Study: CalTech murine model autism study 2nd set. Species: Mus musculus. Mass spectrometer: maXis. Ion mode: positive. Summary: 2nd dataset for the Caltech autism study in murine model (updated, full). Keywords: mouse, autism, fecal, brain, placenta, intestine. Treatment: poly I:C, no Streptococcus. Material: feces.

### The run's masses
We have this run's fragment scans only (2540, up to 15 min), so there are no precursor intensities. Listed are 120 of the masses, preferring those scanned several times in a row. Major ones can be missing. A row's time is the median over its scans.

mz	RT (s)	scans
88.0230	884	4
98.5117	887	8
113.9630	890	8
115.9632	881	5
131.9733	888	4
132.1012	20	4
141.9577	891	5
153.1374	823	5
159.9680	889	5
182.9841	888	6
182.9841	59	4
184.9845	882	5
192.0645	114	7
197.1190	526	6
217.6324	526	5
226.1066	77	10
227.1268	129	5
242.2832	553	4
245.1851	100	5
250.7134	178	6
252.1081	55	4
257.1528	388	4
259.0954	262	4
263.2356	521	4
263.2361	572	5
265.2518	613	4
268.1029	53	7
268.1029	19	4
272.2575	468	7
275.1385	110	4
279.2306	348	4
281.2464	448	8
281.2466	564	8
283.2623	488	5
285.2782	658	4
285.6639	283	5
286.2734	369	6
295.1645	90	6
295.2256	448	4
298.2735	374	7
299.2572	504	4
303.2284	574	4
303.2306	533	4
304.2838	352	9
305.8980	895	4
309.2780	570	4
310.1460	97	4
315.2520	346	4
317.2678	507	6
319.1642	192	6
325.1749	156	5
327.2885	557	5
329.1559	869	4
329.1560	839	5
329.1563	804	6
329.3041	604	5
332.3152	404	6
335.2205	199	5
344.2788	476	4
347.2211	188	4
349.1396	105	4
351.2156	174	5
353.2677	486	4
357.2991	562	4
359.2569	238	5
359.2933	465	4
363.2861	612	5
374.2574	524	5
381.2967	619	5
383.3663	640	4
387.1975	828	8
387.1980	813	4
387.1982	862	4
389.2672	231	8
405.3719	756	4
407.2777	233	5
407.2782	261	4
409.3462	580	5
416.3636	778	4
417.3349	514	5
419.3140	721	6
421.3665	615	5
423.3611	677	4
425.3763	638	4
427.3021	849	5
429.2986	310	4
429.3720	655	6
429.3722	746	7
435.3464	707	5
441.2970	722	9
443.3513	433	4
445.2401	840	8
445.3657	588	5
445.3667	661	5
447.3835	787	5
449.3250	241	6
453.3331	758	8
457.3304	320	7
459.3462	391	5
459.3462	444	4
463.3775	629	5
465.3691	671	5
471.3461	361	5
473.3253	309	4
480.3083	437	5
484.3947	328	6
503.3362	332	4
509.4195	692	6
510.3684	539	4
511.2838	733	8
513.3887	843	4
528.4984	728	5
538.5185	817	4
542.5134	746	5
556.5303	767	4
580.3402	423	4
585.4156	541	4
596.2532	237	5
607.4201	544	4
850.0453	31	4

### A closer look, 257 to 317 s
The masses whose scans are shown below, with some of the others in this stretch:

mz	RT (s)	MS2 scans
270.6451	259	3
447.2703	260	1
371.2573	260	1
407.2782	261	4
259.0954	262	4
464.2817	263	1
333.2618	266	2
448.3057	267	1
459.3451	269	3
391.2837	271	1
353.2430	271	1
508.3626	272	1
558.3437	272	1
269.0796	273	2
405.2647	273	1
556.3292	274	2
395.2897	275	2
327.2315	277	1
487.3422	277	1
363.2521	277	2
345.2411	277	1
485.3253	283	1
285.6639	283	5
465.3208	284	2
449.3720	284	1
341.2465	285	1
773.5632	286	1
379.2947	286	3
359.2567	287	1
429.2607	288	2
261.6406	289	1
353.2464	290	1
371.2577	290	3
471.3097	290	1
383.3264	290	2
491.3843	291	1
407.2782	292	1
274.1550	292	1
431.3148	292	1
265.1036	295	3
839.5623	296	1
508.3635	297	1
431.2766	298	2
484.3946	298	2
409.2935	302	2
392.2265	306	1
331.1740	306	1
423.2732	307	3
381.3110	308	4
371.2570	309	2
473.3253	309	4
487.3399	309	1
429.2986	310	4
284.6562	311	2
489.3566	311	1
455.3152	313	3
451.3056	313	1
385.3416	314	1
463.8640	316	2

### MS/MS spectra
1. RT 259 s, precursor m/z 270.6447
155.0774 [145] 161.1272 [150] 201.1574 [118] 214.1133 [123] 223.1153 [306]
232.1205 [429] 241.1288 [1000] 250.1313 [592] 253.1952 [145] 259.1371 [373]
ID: Unassigned.

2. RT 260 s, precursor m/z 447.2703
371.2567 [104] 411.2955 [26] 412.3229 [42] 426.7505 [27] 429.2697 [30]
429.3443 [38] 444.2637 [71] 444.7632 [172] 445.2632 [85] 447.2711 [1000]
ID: Tentative composition C24H40NaO6+.

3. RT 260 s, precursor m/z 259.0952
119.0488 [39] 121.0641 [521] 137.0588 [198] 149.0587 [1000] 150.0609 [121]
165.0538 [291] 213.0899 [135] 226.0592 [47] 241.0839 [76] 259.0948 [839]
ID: C15H14O4, seen as [M+H]+; assigned to O-Desmethylangolensin, CC(C(=O)c1ccc(O)cc1O)c1ccc(O)cc1. Likely class: Stilbenes.
Annotated peaks: 121.0641 = C8H9O+ (*C(C)c1ccc(O)cc1); 137.0588 = C8H9O2+ loss of C7H6O2; 149.0587 = C9H9O2+ (*C(=O)C(C)c1ccc(O)cc1); 165.0538 = C9H9O3+ (*C(C)C(=O)c1ccc(O)cc1O); 213.0899 = C14H13O2+ loss of CH2O2; 241.0839 = C15H13O3+ loss of H2O; 259.0948 = precursor
Possible structures for C15H14O4 [M+H]+ (probability): 96% O-Desmethylangolensin, CC(C(=O)c1ccc(O)cc1O)c1ccc(O)cc1; 4% other

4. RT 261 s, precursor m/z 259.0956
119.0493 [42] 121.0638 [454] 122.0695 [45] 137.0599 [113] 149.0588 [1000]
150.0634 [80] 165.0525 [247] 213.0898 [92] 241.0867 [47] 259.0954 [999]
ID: C15H14O4, seen as [M+H]+; assigned to O-Desmethylangolensin, CC(C(=O)c1ccc(O)cc1O)c1ccc(O)cc1. Likely class: Stilbenes.
Annotated peaks: 119.0493 = C8H7O+ loss of C7H8O3; 121.0638 = C8H9O+ (*C(C)c1ccc(O)cc1); 137.0599 = C8H9O2+ loss of C7H6O2; 149.0588 = C9H9O2+ (*C(=O)C(C)c1ccc(O)cc1); 213.0898 = C14H13O2+ loss of CH2O2; 259.0954 = precursor
Possible structures for C15H14O4 [M+H]+ (probability): 97% O-Desmethylangolensin, CC(C(=O)c1ccc(O)cc1O)c1ccc(O)cc1; 3% other

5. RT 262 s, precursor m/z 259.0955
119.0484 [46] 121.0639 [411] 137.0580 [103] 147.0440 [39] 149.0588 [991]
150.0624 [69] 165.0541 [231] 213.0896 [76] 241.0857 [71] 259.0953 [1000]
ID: Composition C15H15O4+; not identified further. Likely class: Stilbenes.
Annotated peaks: 119.0484 = C8H7O+ loss of C7H8O3; 121.0639 = C8H9O+ loss of C7H6O3; 149.0588 = C9H9O2+ loss of C6H6O2; 165.0541 = C9H9O3+ loss of C6H6O; 213.0896 = C14H13O2+ loss of CH2O2; 241.0857 = C15H13O3+ loss of H2O; 259.0953 = precursor

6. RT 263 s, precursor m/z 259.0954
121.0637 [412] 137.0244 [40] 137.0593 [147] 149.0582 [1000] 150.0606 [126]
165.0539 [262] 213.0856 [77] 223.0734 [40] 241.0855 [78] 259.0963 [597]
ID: C15H14O4, seen as [M+H]+; assigned to O-Desmethylangolensin, CC(C(=O)c1ccc(O)cc1O)c1ccc(O)cc1. Likely class: Stilbenes.
Annotated peaks: 121.0637 = C8H9O+ (*C(C)c1ccc(O)cc1); 137.0593 = C8H9O2+ loss of C7H6O2; 149.0582 = C9H9O2+ (*C(=O)C(C)c1ccc(O)cc1); 165.0539 = C9H9O3+ (*C(C)C(=O)c1ccc(O)cc1O); 223.0734 = C15H11O2+ loss of 2 H2O; 241.0855 = C15H13O3+ loss of H2O; 259.0963 = precursor
Possible structures for C15H14O4 [M+H]+ (probability): 95% O-Desmethylangolensin, CC(C(=O)c1ccc(O)cc1O)c1ccc(O)cc1; 5% other

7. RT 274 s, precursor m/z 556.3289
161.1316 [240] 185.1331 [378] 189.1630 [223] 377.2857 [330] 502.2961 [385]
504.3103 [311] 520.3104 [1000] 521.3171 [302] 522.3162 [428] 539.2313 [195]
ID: Tentative composition C29H50NO7S+.

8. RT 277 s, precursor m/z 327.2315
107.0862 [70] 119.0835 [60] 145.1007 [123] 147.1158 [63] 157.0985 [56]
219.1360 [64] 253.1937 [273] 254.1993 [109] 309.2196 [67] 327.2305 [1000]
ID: Composition C22H31O2+; not identified further.

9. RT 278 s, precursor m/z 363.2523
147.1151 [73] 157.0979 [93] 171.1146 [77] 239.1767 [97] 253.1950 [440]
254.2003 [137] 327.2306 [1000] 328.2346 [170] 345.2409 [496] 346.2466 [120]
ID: Composition C22H35O4+; not identified further. Likely class: Steroids and steroid derivatives.
Annotated peaks: 327.2306 = C22H31O2+ loss of 2 H2O; 345.2409 = C22H33O3+ loss of H2O

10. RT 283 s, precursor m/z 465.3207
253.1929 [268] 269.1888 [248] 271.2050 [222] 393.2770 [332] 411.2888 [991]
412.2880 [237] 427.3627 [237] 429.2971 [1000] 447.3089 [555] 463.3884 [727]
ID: Tentative composition C27H45O6+.
Annotated peaks: 253.1929 = C19H25+; 271.2050 = C19H27O+ loss of C8H18O5; 393.2770 = C27H37O2+; 411.2888 = C27H39O3+ loss of 3 H2O; 429.2971 = C27H41O4+ loss of 2 H2O; 447.3089 = C27H43O5+ loss of H2O

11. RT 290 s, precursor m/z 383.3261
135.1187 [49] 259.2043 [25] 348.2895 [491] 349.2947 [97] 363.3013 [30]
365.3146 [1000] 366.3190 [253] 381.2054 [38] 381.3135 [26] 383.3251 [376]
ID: C22H43N2O3+; most likely C22H42N2O3 as [M+H]+. No structure assigned.
Annotated peaks: 365.3146 = C22H41N2O2+ loss of H2O; 383.3251 = precursor

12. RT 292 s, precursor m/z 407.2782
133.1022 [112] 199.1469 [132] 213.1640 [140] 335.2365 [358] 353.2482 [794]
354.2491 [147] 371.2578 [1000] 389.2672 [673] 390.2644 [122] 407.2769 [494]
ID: C24H39O5+; most likely C24H38O5 as [M+H]+. No structure assigned. This scan alone may not settle the call.
Annotated peaks: 199.1469 = C15H19+; 335.2365 = C24H31O+; 371.2578 = C24H35O3+ loss of 2 H2O; 389.2672 = C24H37O4+ loss of H2O; 407.2769 = precursor

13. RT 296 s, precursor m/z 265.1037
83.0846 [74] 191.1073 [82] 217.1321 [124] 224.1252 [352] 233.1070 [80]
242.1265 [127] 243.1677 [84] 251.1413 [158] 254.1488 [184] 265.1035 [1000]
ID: Fragments with one fitting formula: 83.0846 C6H11+.

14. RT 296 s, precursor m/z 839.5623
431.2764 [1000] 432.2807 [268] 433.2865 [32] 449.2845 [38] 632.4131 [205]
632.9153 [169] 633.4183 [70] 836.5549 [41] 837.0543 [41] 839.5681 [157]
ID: Composition C48H80NaO10+; not identified further. Likely class: Steroids and steroid derivatives.

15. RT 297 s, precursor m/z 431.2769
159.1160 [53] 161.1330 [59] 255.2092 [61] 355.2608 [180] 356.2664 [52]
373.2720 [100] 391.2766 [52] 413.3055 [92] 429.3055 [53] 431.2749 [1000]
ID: Tentative composition C26H39O5+. This scan alone may not settle the call.

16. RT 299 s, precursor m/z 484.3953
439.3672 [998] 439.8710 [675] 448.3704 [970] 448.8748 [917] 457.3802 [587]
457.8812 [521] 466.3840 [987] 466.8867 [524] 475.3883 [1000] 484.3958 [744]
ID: Neutral losses: H2O to 466.3840.

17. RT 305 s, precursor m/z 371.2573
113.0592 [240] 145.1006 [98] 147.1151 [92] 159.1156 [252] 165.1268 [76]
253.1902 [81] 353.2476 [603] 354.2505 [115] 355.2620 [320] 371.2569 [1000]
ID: Composition C24H35O3+; not identified further.

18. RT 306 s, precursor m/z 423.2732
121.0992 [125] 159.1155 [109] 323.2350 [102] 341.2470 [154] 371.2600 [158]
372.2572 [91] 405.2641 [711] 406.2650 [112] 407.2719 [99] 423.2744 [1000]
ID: Composition C24H39O6+; not identified further.

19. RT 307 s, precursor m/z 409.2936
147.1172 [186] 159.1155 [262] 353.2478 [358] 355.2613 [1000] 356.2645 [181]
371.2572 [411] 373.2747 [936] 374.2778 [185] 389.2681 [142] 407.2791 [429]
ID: Likely Muricholic acid, CC(CCC(=O)O)C1CCC2C3C(O)C(O)C4CC(O)CCC4(C)C3CCC12C or a close isomer (C24H40O5, [M+H]+).

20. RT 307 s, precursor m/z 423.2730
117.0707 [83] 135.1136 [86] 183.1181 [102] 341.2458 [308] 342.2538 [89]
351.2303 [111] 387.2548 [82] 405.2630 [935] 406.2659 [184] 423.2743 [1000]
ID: Composition C24H39O6+; not identified further.
Annotated peaks: 341.2458 = C23H33O2+; 351.2303 = C24H31O2+; 405.2630 = C24H37O5+ loss of H2O; 423.2743 = precursor

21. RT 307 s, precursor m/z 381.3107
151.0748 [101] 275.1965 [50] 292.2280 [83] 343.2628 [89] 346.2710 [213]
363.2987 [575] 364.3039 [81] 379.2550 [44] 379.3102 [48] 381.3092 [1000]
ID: Tentative composition C22H41N2O3+.
Annotated peaks: 151.0748 = C9H11O2+; 346.2710 = C22H36NO2+ loss of H2O + NH3; 363.2987 = C22H39N2O2+ loss of H2O; 381.3092 = precursor

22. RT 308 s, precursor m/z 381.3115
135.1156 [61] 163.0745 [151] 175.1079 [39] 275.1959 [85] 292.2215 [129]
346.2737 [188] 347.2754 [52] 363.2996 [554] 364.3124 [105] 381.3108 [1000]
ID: Tentative composition C22H41N2O3+. This scan alone may not settle the call.
Annotated peaks: 135.1156 = C10H15+; 163.0745 = C10H11O2+; 346.2737 = C22H36NO2+ loss of H2O + NH3; 363.2996 = C22H39N2O2+ loss of H2O; 381.3108 = precursor

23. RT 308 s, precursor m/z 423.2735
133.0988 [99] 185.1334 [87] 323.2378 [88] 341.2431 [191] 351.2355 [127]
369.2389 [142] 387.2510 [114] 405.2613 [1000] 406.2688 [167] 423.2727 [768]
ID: C24H39O6+; most likely C24H38O6 as [M+H]+. No structure assigned.
Annotated peaks: 387.2510 = C24H35O4+ loss of 2 H2O; 405.2613 = C24H37O5+ loss of H2O; 406.2688 = C24H38O5+•; 423.2727 = precursor

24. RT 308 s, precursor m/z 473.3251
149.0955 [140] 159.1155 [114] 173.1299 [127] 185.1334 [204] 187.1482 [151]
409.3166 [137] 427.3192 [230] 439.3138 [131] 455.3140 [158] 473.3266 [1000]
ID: Composition C29H45O5+; not identified further.

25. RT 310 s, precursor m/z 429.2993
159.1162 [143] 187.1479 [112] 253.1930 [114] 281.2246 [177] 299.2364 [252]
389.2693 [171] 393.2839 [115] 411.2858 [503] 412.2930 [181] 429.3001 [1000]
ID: Composition C27H41O4+; not identified further.
Annotated peaks: 159.1162 = C12H15+; 187.1479 = C14H19+; 253.1930 = C19H25+ loss of C8H16O4; 281.2246 = C21H29+ loss of C6H12O4; 299.2364 = C21H31O+ loss of C6H10O3; 411.2858 = C27H39O3+ loss of H2O

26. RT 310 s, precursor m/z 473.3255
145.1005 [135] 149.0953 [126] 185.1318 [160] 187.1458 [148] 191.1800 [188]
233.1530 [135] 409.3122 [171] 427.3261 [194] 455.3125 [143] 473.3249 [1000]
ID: Tentative composition C29H45O5+.

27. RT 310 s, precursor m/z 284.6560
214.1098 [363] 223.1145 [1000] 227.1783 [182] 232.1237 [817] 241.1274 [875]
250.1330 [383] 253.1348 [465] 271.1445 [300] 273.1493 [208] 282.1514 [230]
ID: Unassigned.

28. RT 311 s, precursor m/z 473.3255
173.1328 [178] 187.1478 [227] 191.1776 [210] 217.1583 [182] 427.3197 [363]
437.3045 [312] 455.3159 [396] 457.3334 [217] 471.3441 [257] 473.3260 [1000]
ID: C29H45O5+; most likely C29H44O5 as [M+H]+. No structure assigned.

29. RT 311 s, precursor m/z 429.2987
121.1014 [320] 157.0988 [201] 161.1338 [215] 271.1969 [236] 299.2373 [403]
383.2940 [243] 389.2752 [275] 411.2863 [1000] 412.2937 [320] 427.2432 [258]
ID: Neutral losses: H2O to 411.2863.

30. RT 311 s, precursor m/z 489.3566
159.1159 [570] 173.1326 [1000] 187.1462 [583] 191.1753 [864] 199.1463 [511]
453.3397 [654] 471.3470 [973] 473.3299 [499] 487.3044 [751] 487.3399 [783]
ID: Composition C30H49O5+; not identified further.

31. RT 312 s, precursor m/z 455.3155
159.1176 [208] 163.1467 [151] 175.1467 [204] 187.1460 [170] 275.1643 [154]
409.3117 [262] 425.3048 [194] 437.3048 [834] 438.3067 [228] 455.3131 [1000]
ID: Appears at about the same time as scan 28, and the two masses fit one molecule, C29H44O5, as [M+H]+ there and [M+H-H2O]+ here. The ion is then C29H43O4+.

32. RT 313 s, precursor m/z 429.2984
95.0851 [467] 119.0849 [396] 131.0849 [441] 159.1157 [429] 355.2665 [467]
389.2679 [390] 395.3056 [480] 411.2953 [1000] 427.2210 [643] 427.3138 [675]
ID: Tentative composition C27H41O4+.

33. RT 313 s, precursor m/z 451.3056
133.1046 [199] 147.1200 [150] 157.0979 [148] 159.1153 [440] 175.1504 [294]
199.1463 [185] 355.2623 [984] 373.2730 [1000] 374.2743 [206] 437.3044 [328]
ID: Tentative composition C26H43O6+. This scan alone may not settle the call.
Annotated peaks: 159.1153 = C12H15+; 199.1463 = C15H19+; 355.2623 = C24H35O2+; 373.2730 = C24H37O3+ loss of C2H6O3

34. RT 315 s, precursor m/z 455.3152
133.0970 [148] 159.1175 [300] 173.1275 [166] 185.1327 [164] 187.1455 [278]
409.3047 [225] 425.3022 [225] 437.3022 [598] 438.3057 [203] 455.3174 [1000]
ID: Elutes with scan 28, and the two masses fit one molecule, C29H44O5, as [M+H]+ there and [M+H-H2O]+ here. Going by this scan only: Neutral losses: H2O to 437.3022. Fragments with one fitting formula: 173.1275 C8H17N2O2+, 133.0970 C5H13N2O2+.

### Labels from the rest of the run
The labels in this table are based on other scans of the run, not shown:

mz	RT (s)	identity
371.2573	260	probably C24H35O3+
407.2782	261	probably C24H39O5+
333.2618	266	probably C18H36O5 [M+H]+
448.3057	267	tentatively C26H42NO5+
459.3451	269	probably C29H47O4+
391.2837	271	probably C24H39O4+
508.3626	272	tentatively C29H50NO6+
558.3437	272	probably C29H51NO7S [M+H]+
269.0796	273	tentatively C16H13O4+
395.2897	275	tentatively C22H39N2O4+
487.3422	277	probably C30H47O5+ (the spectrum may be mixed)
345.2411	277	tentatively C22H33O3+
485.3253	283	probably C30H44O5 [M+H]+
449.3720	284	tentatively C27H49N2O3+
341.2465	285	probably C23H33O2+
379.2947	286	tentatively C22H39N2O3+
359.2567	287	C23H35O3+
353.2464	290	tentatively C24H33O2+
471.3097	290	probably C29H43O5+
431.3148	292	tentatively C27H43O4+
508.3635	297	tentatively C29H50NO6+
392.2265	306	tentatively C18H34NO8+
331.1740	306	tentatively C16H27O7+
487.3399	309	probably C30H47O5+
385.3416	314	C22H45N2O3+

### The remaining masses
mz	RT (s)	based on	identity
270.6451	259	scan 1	unknown
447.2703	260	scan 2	tentatively C24H40NaO6+
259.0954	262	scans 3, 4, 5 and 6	O-Desmethylangolensin, C15H14O4 [M+H]+
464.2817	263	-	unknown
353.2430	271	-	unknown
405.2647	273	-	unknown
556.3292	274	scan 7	tentatively C29H50NO7S+
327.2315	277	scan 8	probably C22H31O2+
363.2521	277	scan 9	C22H35O4+
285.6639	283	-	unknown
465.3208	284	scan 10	tentatively C27H45O6+
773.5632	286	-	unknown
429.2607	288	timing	probably [M+Na]+ of the molecule that gives 407.2782 (C24H38O5)
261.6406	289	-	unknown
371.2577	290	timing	probably [M+H-2H2O]+ of the molecule that gives 407.2782 (C24H38O5)
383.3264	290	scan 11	probably C22H42N2O3 [M+H]+
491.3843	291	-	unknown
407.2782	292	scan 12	probably C24H38O5 [M+H]+
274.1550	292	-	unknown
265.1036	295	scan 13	unknown
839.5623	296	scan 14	C48H80NaO10+
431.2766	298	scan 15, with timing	tentatively C26H39O5+, though it may just be [M+Na]+ of the molecule that gives 409.2935 (likely Muricholic acid or an isomer)
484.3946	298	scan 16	unknown
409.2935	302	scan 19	likely Muricholic acid or an isomer, C24H40O5 [M+H]+
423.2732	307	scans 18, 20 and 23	probably C24H38O6 [M+H]+
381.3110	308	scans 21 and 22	tentatively C22H41N2O3+
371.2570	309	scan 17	probably C24H35O3+
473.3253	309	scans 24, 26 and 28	probably C29H44O5 [M+H]+
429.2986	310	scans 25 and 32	C27H41O4+
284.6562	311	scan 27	unknown
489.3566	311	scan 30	probably C30H49O5+
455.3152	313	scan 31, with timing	probably [M+H-H2O]+ of the molecule that gives 473.3253 (C29H44O5)
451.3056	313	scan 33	tentatively C26H43O6+
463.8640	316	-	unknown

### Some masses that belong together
- At 292 s, 3 masses probably come from one molecule, C24H38O5: 407.2782 [M+H]+, 429.2607 [M+Na]+ and 371.2577 [M+H-2H2O]+.
- At 309 s, 2 masses probably come from one molecule, C29H44O5: 473.3253 [M+H]+ and 455.3152 [M+H-H2O]+.